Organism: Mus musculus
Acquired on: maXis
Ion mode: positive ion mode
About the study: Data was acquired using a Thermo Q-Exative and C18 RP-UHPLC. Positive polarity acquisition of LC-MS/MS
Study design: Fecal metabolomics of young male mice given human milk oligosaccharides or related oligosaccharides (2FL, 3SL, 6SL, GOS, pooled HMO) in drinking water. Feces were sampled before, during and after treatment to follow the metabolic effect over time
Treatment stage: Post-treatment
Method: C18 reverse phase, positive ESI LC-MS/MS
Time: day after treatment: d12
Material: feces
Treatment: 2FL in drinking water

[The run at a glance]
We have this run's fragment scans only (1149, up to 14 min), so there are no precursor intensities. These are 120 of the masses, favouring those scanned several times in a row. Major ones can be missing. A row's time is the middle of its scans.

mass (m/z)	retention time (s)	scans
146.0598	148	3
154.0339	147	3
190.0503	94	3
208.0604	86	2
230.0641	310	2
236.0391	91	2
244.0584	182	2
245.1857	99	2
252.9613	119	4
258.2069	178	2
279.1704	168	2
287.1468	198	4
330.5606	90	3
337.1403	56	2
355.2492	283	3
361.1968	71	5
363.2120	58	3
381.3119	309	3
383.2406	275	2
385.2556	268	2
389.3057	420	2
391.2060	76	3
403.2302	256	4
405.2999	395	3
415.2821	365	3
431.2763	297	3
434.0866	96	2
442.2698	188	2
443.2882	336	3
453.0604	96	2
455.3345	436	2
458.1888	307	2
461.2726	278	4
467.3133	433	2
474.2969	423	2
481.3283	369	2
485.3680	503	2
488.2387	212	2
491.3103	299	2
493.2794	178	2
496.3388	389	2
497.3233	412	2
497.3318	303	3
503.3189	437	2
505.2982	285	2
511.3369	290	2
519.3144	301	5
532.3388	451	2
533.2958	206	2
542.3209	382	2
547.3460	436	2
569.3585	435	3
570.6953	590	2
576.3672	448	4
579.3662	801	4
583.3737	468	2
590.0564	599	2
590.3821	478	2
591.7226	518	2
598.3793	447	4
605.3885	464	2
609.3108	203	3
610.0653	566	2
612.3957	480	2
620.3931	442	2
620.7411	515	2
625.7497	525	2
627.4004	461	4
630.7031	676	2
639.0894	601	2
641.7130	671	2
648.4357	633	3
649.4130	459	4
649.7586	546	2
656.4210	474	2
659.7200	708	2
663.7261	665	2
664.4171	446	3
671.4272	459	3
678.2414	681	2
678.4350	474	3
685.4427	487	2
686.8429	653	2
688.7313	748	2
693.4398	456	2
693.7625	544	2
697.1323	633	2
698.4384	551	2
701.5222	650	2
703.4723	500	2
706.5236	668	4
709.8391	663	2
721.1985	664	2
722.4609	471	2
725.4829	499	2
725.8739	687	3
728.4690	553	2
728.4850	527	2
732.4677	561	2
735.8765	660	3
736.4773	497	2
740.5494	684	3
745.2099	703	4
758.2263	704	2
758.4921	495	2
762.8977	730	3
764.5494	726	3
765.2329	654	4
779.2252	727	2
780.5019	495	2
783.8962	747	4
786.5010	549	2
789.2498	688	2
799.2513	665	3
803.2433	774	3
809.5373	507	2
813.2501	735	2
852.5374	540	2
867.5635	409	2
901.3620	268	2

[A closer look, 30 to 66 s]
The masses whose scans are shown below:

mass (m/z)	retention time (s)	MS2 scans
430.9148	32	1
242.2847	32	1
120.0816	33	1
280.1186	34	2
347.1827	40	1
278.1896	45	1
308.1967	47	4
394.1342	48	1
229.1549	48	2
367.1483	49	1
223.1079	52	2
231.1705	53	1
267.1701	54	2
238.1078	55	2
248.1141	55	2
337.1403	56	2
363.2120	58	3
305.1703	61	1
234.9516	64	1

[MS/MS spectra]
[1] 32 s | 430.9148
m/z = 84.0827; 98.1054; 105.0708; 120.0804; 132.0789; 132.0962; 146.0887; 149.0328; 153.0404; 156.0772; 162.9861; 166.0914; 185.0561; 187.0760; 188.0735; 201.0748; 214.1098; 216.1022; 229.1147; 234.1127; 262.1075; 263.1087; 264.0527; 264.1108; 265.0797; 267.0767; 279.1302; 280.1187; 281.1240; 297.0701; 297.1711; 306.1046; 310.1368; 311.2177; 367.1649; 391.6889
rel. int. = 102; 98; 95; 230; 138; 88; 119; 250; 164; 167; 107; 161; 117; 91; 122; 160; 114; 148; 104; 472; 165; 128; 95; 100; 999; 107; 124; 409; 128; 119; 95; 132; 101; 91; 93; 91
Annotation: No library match. Formula: undetermined. By mass alone: 120.0804 C8H10N+.

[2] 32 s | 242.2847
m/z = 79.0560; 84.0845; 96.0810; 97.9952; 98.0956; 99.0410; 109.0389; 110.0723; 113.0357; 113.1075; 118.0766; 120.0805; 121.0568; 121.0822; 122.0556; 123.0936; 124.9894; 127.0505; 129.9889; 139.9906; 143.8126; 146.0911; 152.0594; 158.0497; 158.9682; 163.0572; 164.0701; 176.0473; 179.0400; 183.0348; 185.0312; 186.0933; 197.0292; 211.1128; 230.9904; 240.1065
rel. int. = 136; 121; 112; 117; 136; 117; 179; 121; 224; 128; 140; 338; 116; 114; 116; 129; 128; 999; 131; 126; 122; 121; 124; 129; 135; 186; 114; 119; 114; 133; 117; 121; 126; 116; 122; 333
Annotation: Ion formula probably C16H36N+. Some main peaks are unassigned, so the spectrum may be mixed.

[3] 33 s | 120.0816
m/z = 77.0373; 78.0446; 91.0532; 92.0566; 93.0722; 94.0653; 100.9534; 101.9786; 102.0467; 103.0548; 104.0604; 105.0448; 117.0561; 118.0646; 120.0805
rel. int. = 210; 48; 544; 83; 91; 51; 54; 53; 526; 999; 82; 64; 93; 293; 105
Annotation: Composition C8H10N+; not identified further. (p = 1.00).
Annotated peaks:
  120.0805 C8H10N+ precursor
  103.0548 C8H7+
  102.0467 C8H6+•
  94.0653 C6H8N+
  91.0532 C7H7+

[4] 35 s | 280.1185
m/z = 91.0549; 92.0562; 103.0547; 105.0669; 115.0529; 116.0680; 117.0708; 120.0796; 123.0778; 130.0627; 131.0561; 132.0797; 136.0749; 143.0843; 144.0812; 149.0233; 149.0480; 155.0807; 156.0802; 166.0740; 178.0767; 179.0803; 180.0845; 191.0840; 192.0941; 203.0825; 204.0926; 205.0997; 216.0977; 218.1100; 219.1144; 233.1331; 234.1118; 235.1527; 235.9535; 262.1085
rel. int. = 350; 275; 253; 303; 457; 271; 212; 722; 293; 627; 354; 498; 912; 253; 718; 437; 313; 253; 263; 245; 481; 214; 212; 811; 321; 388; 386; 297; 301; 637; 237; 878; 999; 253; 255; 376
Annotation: Ion C14H18NO5+, likely [M+H]+ of C14H17NO5; structure open.

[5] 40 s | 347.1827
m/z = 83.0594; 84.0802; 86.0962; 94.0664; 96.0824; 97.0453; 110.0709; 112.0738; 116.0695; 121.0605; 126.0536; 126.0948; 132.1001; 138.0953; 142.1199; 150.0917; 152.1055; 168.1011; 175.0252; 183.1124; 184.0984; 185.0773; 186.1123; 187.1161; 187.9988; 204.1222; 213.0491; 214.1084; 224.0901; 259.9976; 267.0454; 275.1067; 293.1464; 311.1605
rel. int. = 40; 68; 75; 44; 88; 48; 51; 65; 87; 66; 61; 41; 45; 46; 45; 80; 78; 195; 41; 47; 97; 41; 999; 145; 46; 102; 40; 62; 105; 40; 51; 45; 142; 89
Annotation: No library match. Formula: undetermined. By mass alone: 150.0917 C9H12NO+, 116.0695 C5H10NO2+, 86.0962 C5H12N+, 84.0802 C5H10N+.

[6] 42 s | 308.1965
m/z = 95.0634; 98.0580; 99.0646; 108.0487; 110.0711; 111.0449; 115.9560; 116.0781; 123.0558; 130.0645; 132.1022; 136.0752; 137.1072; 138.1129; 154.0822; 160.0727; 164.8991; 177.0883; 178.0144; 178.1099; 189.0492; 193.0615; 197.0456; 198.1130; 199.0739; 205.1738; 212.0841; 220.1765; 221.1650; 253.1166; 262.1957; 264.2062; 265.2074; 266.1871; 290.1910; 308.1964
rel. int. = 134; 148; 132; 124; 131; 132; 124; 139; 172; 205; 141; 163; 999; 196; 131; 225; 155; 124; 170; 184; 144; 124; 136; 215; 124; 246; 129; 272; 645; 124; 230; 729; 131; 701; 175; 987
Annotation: Ion formula probably C16H26N3O3+.

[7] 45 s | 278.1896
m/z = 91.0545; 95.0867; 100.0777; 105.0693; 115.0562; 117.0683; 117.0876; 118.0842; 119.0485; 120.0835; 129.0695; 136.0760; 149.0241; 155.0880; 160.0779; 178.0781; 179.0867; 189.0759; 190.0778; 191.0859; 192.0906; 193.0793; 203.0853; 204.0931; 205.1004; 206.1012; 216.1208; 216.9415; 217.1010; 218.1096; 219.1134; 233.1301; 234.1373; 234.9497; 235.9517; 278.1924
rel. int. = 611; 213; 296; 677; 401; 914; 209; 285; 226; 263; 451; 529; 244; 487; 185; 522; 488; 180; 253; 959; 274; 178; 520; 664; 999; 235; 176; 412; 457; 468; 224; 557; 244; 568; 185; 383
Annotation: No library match. Formula: undetermined. Neutral losses: C2H7N to 233.1301. By mass alone: 129.0695 C10H9+, 105.0693 C8H9+, 91.0545 C7H7+.

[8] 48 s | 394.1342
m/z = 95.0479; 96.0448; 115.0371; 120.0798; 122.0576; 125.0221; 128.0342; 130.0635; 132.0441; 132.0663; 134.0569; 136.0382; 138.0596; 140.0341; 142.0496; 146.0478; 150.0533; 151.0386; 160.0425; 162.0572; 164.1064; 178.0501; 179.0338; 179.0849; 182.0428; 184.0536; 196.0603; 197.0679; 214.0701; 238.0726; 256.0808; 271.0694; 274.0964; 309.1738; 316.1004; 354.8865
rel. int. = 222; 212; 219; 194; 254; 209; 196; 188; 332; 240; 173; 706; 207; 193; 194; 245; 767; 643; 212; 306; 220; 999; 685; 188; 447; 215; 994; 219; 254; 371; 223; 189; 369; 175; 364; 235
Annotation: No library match. Formula: undetermined. Neutral losses: C6H12O6 to 214.0701. By mass alone: 142.0496 C6H8NO3+, 140.0341 C6H6NO3+, 132.0663 C5H10NO3+, 128.0342 C5H6NO3+, 96.0448 C5H6NO+.

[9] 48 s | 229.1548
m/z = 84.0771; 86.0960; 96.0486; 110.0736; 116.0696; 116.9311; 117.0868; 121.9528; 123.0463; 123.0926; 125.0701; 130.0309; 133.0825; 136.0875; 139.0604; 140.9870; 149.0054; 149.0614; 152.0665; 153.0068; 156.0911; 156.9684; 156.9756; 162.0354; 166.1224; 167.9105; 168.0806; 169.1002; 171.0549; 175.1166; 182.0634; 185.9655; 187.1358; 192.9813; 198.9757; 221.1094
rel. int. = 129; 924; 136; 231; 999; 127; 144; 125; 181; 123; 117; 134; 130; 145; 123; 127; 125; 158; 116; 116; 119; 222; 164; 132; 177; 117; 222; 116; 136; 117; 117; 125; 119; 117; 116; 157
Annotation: Ion C11H21N2O3+, likely [M+H]+ of C11H20N2O3; structure open. Some main peaks are unassigned, so the spectrum may be mixed.

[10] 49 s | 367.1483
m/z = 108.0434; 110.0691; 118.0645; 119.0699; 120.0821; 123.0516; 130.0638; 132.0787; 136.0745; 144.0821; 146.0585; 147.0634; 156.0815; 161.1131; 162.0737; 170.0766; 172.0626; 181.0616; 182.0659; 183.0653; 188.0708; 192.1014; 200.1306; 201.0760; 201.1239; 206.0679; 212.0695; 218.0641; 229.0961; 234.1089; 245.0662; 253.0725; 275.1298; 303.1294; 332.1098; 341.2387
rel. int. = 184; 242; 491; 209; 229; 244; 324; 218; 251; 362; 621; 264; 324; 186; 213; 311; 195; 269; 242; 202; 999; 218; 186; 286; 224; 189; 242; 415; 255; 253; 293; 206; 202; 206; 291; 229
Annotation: Ion formula probably C17H23N2O7+. This spectrum alone may not be enough to confirm it. (p = 0.51).
Annotated peaks:
  303.1294 C13H21NO7+•
  253.0725 C15H11NO3+•
  245.0662 C10H13O7+
  229.0961 C13H13N2O2+
  206.0679 C10H10N2O3+•
  201.1239 C9H17N2O3+
  201.0760 C9H13O5+
  200.1306 C13H16N2+•
  192.1014 C11H14NO2+
  188.0708 C11H10NO2+
  183.0653 C9H11O4+
  182.0659 C5H12NO6+
  181.0616 C8H9N2O3+
  172.0626 C10H8N2O+•
  156.0815 C11H10N+
  118.0645 C8H8N+
  108.0434 C6H6NO+

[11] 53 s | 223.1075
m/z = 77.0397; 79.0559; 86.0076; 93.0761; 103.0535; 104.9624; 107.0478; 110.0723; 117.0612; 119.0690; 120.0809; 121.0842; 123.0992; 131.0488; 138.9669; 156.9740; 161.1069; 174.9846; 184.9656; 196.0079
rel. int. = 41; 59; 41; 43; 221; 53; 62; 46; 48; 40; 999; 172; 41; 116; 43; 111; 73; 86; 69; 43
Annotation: Ion C11H15N2O3+, likely [M+H]+ of C11H14N2O3; structure open. (p = 0.86).
Annotated peaks:
  161.1069 C10H13N2+
  131.0488 C9H7O+
  120.0809 C8H10N+
  103.0535 C8H7+

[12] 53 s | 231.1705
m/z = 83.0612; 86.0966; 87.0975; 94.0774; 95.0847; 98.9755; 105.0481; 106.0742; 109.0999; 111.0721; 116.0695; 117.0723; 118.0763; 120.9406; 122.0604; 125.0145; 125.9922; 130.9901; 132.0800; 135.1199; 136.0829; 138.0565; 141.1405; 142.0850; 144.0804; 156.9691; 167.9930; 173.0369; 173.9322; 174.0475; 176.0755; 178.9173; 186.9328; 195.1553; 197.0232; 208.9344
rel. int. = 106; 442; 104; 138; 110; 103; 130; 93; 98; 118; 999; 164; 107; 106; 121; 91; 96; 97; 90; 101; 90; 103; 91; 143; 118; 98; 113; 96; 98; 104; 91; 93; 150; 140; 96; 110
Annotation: Ion formula probably C11H23N2O3+. This spectrum alone may not be enough to confirm it. (p = 0.62).
Annotated peaks:
  132.0800 C9H10N+
  122.0604 C7H8NO+
  116.0695 C5H10NO2+
  95.0847 C7H11+
  86.0966 C5H12N+
  83.0612 C4H7N2+

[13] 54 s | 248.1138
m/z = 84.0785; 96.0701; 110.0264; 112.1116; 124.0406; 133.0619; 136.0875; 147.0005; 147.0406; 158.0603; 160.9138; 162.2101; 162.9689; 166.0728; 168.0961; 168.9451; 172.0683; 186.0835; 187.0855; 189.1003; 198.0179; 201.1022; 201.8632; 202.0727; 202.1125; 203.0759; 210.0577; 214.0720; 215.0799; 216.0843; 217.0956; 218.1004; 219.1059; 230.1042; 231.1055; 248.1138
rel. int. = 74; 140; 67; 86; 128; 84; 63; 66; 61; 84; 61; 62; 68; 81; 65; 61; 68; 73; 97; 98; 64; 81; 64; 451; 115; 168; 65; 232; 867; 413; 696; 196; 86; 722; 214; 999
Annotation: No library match. Tentative formulas, best first: C11H22NOS2+, score 0.10. By mass alone: 112.1116 C7H14N+.

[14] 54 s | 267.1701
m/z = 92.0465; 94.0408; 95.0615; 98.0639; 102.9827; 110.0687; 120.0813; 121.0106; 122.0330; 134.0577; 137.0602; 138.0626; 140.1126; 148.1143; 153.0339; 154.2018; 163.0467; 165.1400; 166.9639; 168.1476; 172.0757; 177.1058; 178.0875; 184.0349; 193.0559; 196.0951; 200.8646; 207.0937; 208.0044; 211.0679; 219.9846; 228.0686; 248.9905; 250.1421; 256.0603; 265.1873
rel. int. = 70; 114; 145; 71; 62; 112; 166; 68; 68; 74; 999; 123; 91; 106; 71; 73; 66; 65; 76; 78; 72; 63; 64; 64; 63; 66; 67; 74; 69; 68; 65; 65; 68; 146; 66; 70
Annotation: Ion C14H23N2O3+, likely [M+H]+ of C14H22N2O3; structure open. (p = 0.80).
Annotated peaks:
  250.1421 C14H20NO3+
  172.0757 C11H10NO+
  137.0602 C8H9O2+
  120.0813 C8H10N+
  94.0408 C6H6O+•
Possible structures for C14H22N2O3 [M+H]+ (probability):
  0.14 COc1cc(CCC(=O)NCCCCN)ccc1O
  0.86 none of these

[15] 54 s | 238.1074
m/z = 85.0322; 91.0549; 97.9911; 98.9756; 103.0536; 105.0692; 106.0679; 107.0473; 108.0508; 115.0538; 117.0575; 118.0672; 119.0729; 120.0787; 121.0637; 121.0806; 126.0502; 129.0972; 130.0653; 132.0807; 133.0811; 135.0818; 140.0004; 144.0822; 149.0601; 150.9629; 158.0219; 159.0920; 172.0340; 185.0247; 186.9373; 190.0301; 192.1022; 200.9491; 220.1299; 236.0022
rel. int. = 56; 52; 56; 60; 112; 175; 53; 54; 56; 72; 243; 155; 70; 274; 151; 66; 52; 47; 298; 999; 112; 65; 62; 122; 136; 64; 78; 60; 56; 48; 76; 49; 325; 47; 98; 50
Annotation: [M+H]+ of C12H15NO4; best candidate, uncertain: 2-[(2-methoxyacetyl)amino]-3-phenylpropanoic acid, COCC(=O)NC(Cc1ccccc1)C(=O)O. (p = 0.67).
Annotated peaks:
  192.1022 C11H14NO2+
  149.0601 C9H9O2+
  132.0807 C9H10N+
  130.0653 C9H8N+
  121.0637 C8H9O+
  117.0575 C8H7N+•
  115.0538 C9H7+
  105.0692 C8H9+
  103.0536 C8H7+
  91.0549 C7H7+
Possible structures for C12H15NO4 [M+H]+ (probability):
  0.67 2-[(2-methoxyacetyl)amino]-3-phenylpropanoic acid, COCC(=O)NC(Cc1ccccc1)C(=O)O
  0.33 none of these

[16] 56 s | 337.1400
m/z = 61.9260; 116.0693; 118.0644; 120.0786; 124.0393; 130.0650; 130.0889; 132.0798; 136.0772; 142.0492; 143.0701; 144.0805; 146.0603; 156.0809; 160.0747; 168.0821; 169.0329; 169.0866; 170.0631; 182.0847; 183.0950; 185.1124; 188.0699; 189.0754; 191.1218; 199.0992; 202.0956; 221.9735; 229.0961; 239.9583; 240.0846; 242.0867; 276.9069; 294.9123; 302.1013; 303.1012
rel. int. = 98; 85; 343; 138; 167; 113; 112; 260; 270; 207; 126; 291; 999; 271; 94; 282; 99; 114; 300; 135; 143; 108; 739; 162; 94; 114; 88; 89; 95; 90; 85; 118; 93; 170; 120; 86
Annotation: Ion C16H21N2O6+, likely [M+H]+ of C16H20N2O6; structure open. (p = 0.77).
Annotated peaks:
  302.1013 C16H16NO5+
  229.0961 C13H13N2O2+
  199.0992 C13H13NO+•
  188.0699 C11H10NO2+
  182.0847 C12H10N2+•
  160.0747 C10H10NO+
  156.0809 C11H10N+
  146.0603 C9H8NO+
  144.0805 C10H10N+
  143.0701 C7H11O3+
  142.0492 C6H8NO3+
  132.0798 C9H10N+
  130.0650 C9H8N+
  124.0393 C6H6NO2+
  118.0644 C8H8N+
Possible structures for C16H20N2O6 [M+H]+ (probability):
  0.05 O=C(O)C(Cc1c[nH]c2ccccc12)NC(=O)C(CO)(CO)CO (in silico)
  0.04 NC(Cc1c[nH]c2ccccc12)C(=O)OC(C=O)C(O)C(O)CO
  0.04 NC(Cc1cn(C2OCC(O)C(O)C2O)c2ccccc12)C(=O)O
  0.87 none of these

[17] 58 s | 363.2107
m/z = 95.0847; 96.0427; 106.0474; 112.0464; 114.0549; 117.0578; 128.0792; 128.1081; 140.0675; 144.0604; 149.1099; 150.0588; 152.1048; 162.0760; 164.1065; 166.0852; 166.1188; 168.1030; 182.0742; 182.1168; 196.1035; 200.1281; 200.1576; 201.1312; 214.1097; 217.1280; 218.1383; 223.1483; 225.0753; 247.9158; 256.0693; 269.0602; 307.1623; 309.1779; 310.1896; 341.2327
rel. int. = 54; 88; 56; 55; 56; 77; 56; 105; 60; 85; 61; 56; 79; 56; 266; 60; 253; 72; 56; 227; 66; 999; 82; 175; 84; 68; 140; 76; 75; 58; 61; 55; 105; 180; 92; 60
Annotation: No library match. Formula: undetermined. Neutral losses: 3 H2O to 309.1779. By mass alone: 114.0549 C5H8NO2+, 95.0847 C7H11+.

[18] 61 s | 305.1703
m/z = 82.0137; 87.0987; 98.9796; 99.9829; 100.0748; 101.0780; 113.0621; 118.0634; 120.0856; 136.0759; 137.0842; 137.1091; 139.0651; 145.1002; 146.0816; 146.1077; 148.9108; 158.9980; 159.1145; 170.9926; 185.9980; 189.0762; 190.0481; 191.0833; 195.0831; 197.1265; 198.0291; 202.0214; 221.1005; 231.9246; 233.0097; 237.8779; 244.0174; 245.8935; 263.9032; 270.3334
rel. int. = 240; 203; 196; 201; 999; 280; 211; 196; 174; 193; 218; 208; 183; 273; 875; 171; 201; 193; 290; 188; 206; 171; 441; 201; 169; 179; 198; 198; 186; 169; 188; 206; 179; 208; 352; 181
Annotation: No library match. Formula: undetermined. By mass alone: 146.0816 C6H12NO3+, 136.0759 C8H10NO+.

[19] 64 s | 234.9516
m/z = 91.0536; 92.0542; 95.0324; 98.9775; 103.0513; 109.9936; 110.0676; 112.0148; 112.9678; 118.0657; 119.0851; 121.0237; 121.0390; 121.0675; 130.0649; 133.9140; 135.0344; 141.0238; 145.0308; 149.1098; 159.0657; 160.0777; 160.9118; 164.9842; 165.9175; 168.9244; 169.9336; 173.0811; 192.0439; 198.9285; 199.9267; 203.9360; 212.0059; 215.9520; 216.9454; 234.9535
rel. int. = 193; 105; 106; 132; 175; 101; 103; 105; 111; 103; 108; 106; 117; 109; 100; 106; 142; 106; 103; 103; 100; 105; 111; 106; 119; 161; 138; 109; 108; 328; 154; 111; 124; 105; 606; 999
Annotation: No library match. Formula: undetermined.

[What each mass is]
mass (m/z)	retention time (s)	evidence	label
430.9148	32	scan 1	no label
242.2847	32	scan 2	tentatively C16H36N+ (the spectrum may be mixed)
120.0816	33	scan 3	C8H10N+
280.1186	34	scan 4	probably C14H17NO5 [M+H]+
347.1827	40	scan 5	no label
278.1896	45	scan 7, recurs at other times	no label (perhaps background, or a peak's tail)
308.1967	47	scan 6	tentatively C16H26N3O3+
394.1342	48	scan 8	no label
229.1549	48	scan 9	probably C11H20N2O3 [M+H]+ (the spectrum may be mixed)
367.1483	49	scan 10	tentatively C17H23N2O7+
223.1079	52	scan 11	probably C11H14N2O3 [M+H]+
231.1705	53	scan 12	tentatively C11H23N2O3+
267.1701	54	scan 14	probably C14H22N2O3 [M+H]+
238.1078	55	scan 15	tentatively 2-[(2-methoxyacetyl)amino]-3-phenylpropanoic acid, C12H15NO4 [M+H]+
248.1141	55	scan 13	no label
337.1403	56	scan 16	probably C16H20N2O6 [M+H]+
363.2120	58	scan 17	no label
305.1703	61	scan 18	no label
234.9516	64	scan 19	no label